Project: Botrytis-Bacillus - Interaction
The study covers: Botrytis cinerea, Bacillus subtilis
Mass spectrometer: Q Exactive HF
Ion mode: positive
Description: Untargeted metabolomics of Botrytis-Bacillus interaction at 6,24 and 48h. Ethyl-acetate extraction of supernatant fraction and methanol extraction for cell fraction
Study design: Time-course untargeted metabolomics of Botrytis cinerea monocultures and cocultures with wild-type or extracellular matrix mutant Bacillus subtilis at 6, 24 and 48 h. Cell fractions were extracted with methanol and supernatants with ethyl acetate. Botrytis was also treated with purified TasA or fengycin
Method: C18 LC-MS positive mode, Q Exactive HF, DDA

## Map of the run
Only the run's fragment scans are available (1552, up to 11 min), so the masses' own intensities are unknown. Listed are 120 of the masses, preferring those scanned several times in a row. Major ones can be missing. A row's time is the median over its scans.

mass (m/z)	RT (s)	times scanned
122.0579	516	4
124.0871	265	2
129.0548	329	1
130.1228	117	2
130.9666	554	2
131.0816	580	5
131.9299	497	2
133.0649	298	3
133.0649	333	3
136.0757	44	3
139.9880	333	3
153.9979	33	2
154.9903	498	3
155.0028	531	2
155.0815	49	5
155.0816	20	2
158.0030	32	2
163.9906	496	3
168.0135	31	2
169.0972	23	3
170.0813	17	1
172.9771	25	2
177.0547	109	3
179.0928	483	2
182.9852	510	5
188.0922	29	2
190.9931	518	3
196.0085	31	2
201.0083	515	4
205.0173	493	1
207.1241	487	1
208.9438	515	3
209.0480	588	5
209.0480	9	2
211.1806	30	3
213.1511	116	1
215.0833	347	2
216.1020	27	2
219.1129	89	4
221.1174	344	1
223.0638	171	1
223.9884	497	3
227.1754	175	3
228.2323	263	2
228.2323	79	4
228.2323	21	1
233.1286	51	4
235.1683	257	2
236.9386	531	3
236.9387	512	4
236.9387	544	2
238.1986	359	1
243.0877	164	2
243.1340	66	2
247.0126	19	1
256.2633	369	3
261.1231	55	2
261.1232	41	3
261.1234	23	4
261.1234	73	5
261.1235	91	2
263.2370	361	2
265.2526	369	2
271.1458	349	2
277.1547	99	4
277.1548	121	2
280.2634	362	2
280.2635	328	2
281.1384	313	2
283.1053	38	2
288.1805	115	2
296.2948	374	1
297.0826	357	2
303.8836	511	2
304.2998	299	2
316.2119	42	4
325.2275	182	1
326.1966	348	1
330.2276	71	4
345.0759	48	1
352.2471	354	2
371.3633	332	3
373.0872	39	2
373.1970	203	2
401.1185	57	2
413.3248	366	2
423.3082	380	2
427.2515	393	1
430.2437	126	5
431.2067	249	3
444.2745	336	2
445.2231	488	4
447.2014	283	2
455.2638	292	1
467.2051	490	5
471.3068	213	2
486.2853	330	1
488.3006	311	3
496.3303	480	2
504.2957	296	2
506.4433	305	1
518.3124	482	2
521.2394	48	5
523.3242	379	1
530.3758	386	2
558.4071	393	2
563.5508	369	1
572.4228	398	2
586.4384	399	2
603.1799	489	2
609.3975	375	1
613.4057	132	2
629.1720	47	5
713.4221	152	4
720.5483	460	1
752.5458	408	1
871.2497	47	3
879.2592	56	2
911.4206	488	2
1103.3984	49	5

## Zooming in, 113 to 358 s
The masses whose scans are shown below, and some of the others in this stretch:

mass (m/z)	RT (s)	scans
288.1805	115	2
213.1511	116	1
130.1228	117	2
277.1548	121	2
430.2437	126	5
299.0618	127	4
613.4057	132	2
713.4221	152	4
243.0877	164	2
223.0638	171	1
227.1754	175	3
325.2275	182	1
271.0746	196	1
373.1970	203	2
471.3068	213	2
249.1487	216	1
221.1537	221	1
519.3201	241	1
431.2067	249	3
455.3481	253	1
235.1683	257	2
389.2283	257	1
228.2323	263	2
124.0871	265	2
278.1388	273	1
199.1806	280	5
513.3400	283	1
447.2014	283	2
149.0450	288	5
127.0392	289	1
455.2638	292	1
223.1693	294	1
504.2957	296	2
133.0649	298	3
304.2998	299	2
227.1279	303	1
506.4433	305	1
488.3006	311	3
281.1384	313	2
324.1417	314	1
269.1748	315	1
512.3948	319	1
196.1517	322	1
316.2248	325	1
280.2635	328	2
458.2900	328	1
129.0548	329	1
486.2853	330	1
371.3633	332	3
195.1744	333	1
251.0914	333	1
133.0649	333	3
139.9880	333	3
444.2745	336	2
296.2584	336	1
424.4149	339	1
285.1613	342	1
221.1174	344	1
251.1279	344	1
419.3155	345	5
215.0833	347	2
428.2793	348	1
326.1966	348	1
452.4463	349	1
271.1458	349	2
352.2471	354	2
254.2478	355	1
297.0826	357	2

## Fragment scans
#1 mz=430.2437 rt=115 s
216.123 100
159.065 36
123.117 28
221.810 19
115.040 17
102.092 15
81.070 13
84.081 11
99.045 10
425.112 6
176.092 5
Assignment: [M+H]+ of C21H35NO8; best candidate, uncertain: COC(=O)CCC(=O)OCCN1C(C)(C)CC(OC(=O)CCC(=O)OC)CC1(C)C.
Peak assignments: 81.070 C6H9+; 84.081 C5H10N+; 99.045 C5H7O2+; 102.092 C5H12NO+; 115.040 C5H7O3+; 123.117 C9H15+; 159.065 C7H11O4+; 176.092 C7H14NO4+; 216.123 C10H18NO4+
Possible structures for C21H35NO8 [M+H]+ (probability): 0.58 COC(=O)CCC(=O)OCCN1C(C)(C)CC(OC(=O)CCC(=O)OC)CC1(C)C; 0.42 none of these

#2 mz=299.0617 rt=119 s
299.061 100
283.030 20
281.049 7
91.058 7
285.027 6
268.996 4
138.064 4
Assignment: Reads as metal adduct ion.

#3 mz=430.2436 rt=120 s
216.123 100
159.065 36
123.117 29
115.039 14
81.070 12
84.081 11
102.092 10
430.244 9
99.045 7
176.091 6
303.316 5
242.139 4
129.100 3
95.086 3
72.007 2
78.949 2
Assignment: [M+H]+ of C21H35NO8; best candidate, uncertain: COC(=O)CCC(=O)OCCN1C(C)(C)CC(OC(=O)CCC(=O)OC)CC1(C)C.
Peak assignments: 81.070 C6H9+; 84.081 C5H10N+; 99.045 C5H7O2+; 102.092 C5H12NO+; 115.039 C5H7O3+; 123.117 C9H15+; 159.065 C7H11O4+; 216.123 C10H18NO4+; 242.139 C12H20NO4+; 430.244 C21H36NO8+ (precursor)
Possible structures for C21H35NO8 [M+H]+ (probability): 0.59 COC(=O)CCC(=O)OCCN1C(C)(C)CC(OC(=O)CCC(=O)OC)CC1(C)C; 0.41 none of these

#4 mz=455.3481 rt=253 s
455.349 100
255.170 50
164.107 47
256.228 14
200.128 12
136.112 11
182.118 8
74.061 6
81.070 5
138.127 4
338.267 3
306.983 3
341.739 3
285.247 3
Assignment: The ion is C25H47N2O5+.
Peak assignments: 74.061 C3H8NO+; 81.070 C6H9+; 136.112 C9H14N+; 138.127 C9H16N+; 164.107 C10H14NO+; 182.118 C10H16NO2+; 200.128 C10H18NO3+; 256.228 C15H30NO2+; 455.349 C25H47N2O5+ (precursor)

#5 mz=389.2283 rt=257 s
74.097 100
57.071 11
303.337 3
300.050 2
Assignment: Low-mass fragments fit 74.097 C4H12N+. Candidate ion formulas, none certain: C18H33N2O7+ 0.21. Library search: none.

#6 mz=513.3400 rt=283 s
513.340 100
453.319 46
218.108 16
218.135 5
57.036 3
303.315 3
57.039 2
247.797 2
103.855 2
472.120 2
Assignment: Ion formula probably C26H50NaO8+.
Peak assignments: 453.319 C24H46NaO6+ (C2H4O2 lost); 513.340 C26H50NaO8+ (precursor)
Possible structures for C26H50O8 [M+Na]+ (probability): 0.30 Tetrasclerol C, CCCCCCCCCC(O)C(O)CCC(O)C(O)CCCC(CCCCC(=O)O)OC(C)=O; 0.70 none of these

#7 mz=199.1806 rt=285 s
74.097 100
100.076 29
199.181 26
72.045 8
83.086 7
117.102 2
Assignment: Ion C11H23N2O+, likely [M+H]+ of C11H22N2O; structure open.
Peak assignments: 72.045 C3H6NO+; 74.097 C4H12N+; 83.086 C6H11+; 100.076 C5H10NO+ (C6H13N lost); 199.181 C11H23N2O+ (precursor)
Possible structures for C11H22N2O [M+H]+ (probability): 0.20 3-cyclohexyl-1,1-diethylurea, CCN(CC)C(=O)NC1CCCCC1; 0.80 none of these

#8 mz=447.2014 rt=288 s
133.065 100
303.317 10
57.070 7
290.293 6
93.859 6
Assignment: The ion is C24H31O8+.
Peak assignments: 57.070 C4H9+; 133.065 C9H9O+

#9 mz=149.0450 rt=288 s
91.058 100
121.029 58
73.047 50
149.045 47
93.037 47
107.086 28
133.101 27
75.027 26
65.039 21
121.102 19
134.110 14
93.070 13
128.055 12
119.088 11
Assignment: Formula: undetermined. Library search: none.

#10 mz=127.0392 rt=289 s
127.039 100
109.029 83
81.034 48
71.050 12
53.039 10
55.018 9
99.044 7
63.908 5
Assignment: The ion is C6H7O3+.
Peak assignments: 53.039 C4H5+ (C2H2O3 lost); 55.018 C3H3O+ (C3H4O2 lost); 71.050 C4H7O+ (C2O2 lost); 81.034 C5H5O+ (CH2O2 lost); 99.044 C5H7O2+ (CO lost); 109.029 C6H5O2+ (H2O lost); 127.039 C6H7O3+ (precursor)

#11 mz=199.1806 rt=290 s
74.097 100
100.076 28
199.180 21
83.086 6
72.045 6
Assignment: Ion C11H23N2O+, likely [M+H]+ of C11H22N2O; structure open. Likely class: Organic carbonic acids and derivatives.
Peak assignments: 72.045 C3H6NO+; 74.097 C4H12N+; 83.086 C6H11+; 100.076 C5H10NO+ (C6H13N lost); 199.180 C11H23N2O+ (precursor)
Possible structures for C11H22N2O [M+H]+ (probability): 0.20 3-cyclohexyl-1,1-diethylurea, CCN(CC)C(=O)NC1CCCCC1; 0.80 none of these

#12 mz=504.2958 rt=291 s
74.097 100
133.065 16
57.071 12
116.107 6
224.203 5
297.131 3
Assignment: Candidate ion formulas, none certain: C28H42NO7+ 0.77. Assuming C28H42NO7+: fragments: 133.065 C9H9O+, 57.071 C4H9+. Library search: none.

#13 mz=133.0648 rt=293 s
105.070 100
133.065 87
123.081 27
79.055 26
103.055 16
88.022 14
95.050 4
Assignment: The ion is C9H9O+. Likely class: Benzene and substituted derivatives. May be an in-source fragment.
Peak assignments: 79.055 C6H7+ (C3H2O lost); 95.050 C6H7O+ (C3H2 lost); 103.055 C8H7+ (CH2O lost); 105.070 C8H9+ (CO lost); 133.065 C9H9O+ (precursor)

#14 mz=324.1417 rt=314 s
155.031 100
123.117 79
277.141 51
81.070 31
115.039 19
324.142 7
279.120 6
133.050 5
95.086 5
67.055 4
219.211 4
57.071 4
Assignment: Ion C14H23NNaO6+, likely [M+Na]+ of C14H23NO6; structure open.
Peak assignments: 67.055 C5H7+; 81.070 C6H9+; 95.086 C7H11+; 115.039 C5H7O3+; 123.117 C9H15+; 133.050 C5H9O4+; 155.031 C5H8NaO4+; 279.120 C13H20NaO5+ (CH3NO lost); 324.142 C14H23NNaO6+ (precursor)

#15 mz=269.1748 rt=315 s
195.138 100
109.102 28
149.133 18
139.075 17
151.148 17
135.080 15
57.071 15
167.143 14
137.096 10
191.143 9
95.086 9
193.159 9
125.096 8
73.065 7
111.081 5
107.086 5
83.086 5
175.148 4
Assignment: Ion C15H25O4+, likely [M+H]+ of C15H24O4; structure open.
Peak assignments: 57.071 C4H9+; 73.065 C4H9O+; 83.086 C6H11+; 95.086 C7H11+; 107.086 C8H11+; 109.102 C8H13+; 111.081 C7H11O+; 125.096 C8H13O+; 135.080 C9H11O+; 137.096 C9H13O+; 139.075 C8H11O2+; 149.133 C11H17+; 151.148 C11H19+; 167.143 C11H19O+; 175.148 C13H19+ (C2H6O4 lost); 191.143 C13H19O+ (C2H6O3 lost); 193.159 C13H21O+ (C2H4O3 lost); 195.138 C12H19O2+ (C3H6O2 lost)

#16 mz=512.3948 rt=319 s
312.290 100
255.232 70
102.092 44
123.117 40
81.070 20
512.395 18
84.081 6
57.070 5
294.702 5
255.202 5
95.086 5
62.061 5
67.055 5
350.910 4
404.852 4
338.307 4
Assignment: Ion formula probably C29H54NO6+.
Peak assignments: 57.070 C4H9+; 62.061 C2H8NO+; 67.055 C5H7+; 81.070 C6H9+; 84.081 C5H10N+; 95.086 C7H11+; 102.092 C5H12NO+; 123.117 C9H15+; 255.232 C16H31O2+; 312.290 C19H38NO2+; 512.395 C29H54NO6+ (precursor)

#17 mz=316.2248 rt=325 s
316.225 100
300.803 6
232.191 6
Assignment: The ion is C18H31NNaO2+. This ion alone may not settle the call.

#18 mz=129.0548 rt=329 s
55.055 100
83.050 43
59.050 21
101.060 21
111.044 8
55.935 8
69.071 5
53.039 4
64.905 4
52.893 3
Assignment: Ion C6H9O3+, likely [M+H]+ of C6H8O3; structure open.
Peak assignments: 53.039 C4H5+ (C2H4O3 lost); 55.055 C4H7+ (C2H2O3 lost); 59.050 C3H7O+ (C3H2O2 lost); 83.050 C5H7O+ (CH2O2 lost); 101.060 C5H9O2+ (CO lost); 111.044 C6H7O2+ (H2O lost)
Possible structures for C6H8O3 [M+H]+ (probability): 0.14 Oxepane-2,7-dione, O=C1CCCCC(=O)O1; 0.86 none of these

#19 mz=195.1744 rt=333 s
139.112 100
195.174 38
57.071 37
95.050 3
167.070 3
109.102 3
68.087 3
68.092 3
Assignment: Ion C13H23O+, likely [M+H]+ of C13H22O; structure open.
Peak assignments: 57.071 C4H9+; 139.112 C9H15O+ (C4H8 lost); 195.174 C13H23O+ (precursor)

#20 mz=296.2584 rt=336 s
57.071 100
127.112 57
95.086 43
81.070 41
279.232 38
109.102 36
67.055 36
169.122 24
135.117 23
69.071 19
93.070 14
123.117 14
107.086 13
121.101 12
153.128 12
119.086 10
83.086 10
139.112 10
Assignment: The ion is C18H34NO2+.
Peak assignments: 57.071 C4H9+; 67.055 C5H7+; 69.071 C5H9+; 81.070 C6H9+; 83.086 C6H11+; 93.070 C7H9+; 95.086 C7H11+; 107.086 C8H11+; 109.102 C8H13+; 119.086 C9H11+; 121.101 C9H13+; 123.117 C9H15+; 127.112 C8H15O+; 135.117 C10H15+; 139.112 C9H15O+; 153.128 C10H17O+; 169.122 C10H17O2+; 279.232 C18H31O2+ (NH3 lost)

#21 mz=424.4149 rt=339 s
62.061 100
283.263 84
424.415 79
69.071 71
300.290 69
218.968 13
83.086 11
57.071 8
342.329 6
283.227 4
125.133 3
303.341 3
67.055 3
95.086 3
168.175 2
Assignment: Ion C27H54NO2+, likely [M+H]+ of C27H53NO2; structure open. Likely class: Fatty Acyls.
Peak assignments: 57.071 C4H9+; 62.061 C2H8NO+; 69.071 C5H9+; 83.086 C6H11+; 283.263 C18H35O2+; 300.290 C18H38NO2+; 424.415 C27H54NO2+ (precursor)
Possible structures for C27H53NO2 [M+H]+ (probability): 0.19 CCCCCCCCCCCCCCCC(=O)OCCN1C(C)(C)CCCC1(C)C (in silico); 0.81 none of these

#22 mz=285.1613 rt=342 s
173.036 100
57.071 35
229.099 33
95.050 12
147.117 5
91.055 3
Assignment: Ion C15H26O3P+, likely [M+H]+ of C15H25O3P; structure open. Likely class: Benzene and substituted derivatives.
Peak assignments: 57.071 C4H9+; 147.117 C11H15+; 173.036 C7H10O3P+; 229.099 C11H18O3P+ (C4H8 lost)
Possible structures for C15H25O3P [M+H]+ (probability): 0.32 (2,4-ditert-butylphenoxy)-methylphosphinic acid, CC(C)(C)c1ccc(OP(C)(=O)O)c(C(C)(C)C)c1; 0.18 (2,4-ditert-butylphenyl) methyl hydrogen phosphite, COP(O)Oc1ccc(C(C)(C)C)cc1C(C)(C)C; 0.50 none of these

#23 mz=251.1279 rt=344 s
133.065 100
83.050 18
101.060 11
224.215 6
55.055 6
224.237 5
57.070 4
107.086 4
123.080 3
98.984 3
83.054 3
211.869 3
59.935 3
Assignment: Ion C14H19O4+, likely [M+H]+ of C14H18O4; structure open.
Peak assignments: 55.055 C4H7+; 57.070 C4H9+; 83.050 C5H7O+; 101.060 C5H9O2+; 133.065 C9H9O+

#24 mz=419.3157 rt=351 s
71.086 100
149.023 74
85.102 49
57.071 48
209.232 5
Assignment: Ion C26H43O4+, likely [M+H]+ of C26H42O4; structure open.
Peak assignments: 57.071 C4H9+; 71.086 C5H11+; 85.102 C6H13+; 149.023 C8H5O3+

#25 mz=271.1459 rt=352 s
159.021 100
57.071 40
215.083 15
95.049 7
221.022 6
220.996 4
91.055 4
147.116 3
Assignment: Ion C14H24O3P+, likely [M+H]+ of C14H23O3P; structure open. Likely class: Benzene and substituted derivatives.
Peak assignments: 57.071 C4H9+; 159.021 C6H8O3P+; 215.083 C10H16O3P+ (C4H8 lost)
Possible structures for C14H23O3P [M+H]+ (probability): 0.36 (2,4-ditert-butylphenyl) dihydrogen phosphite, CC(C)(C)c1ccc(OP(O)O)c(C(C)(C)C)c1; 0.64 none of these

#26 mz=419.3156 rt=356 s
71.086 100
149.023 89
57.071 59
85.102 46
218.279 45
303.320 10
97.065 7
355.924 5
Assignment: Ion C26H43O4+, likely [M+H]+ of C26H42O4; structure open.
Peak assignments: 57.071 C4H9+; 71.086 C5H11+; 85.102 C6H13+; 97.065 C6H9O+; 149.023 C8H5O3+

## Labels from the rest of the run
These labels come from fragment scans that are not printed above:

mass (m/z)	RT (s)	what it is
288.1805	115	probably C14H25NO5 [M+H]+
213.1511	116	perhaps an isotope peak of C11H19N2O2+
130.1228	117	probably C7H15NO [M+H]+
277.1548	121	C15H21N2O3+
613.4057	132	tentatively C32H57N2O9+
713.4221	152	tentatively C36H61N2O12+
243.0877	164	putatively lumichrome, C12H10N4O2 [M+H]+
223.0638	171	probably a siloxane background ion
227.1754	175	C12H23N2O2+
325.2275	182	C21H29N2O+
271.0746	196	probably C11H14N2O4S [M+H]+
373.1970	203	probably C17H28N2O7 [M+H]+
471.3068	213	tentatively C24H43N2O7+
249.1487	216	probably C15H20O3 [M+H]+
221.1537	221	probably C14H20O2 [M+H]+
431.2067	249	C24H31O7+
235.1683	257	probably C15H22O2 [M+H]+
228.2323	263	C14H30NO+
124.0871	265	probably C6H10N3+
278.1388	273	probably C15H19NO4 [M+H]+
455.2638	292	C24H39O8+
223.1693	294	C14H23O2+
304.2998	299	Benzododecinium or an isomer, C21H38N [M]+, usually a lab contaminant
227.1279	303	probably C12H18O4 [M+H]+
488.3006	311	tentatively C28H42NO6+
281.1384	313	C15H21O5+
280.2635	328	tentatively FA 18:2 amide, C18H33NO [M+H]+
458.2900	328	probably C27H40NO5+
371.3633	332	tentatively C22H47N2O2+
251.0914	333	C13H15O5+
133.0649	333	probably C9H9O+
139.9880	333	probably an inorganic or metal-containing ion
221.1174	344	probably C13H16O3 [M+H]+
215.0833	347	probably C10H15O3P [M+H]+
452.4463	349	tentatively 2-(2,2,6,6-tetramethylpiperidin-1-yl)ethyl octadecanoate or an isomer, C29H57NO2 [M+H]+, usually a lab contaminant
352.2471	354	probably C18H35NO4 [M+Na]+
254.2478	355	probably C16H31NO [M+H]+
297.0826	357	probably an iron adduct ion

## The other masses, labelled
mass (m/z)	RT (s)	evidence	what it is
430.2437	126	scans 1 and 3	tentatively COC(=O)CCC(=O)OCCN1C(C)(C)CC(OC(=O)CCC(=O)OC)CC1(C)C, C21H35NO8 [M+H]+, usually a lab contaminant
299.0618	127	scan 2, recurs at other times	probably a metal adduct ion (perhaps background, or a peak's tail)
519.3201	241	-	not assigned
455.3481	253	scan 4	C25H47N2O5+
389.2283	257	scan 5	not assigned
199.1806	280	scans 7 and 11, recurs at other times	probably C11H22N2O [M+H]+ (perhaps background, or a peak's tail)
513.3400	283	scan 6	tentatively C26H50NaO8+
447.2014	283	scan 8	C24H31O8+
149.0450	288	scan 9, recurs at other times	not assigned (perhaps background, or a peak's tail)
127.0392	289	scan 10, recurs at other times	C6H7O3+ (perhaps background, or a peak's tail)
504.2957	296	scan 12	not assigned
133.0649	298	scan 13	C9H9O+
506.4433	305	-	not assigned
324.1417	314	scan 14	probably C14H23NO6 [M+Na]+
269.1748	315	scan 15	probably C15H24O4 [M+H]+
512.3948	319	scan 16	tentatively C29H54NO6+
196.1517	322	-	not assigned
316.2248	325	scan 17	probably C18H31NNaO2+
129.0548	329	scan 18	probably C6H8O3 [M+H]+
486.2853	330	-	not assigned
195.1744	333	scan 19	probably C13H22O [M+H]+
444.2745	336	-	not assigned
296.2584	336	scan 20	C18H34NO2+
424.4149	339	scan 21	probably C27H53NO2 [M+H]+
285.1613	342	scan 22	probably C15H25O3P [M+H]+
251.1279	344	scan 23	probably C14H18O4 [M+H]+
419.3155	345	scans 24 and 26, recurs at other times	probably C26H42O4 [M+H]+ (perhaps background, or a peak's tail)
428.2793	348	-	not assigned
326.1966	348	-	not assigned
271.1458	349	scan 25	probably C14H23O3P [M+H]+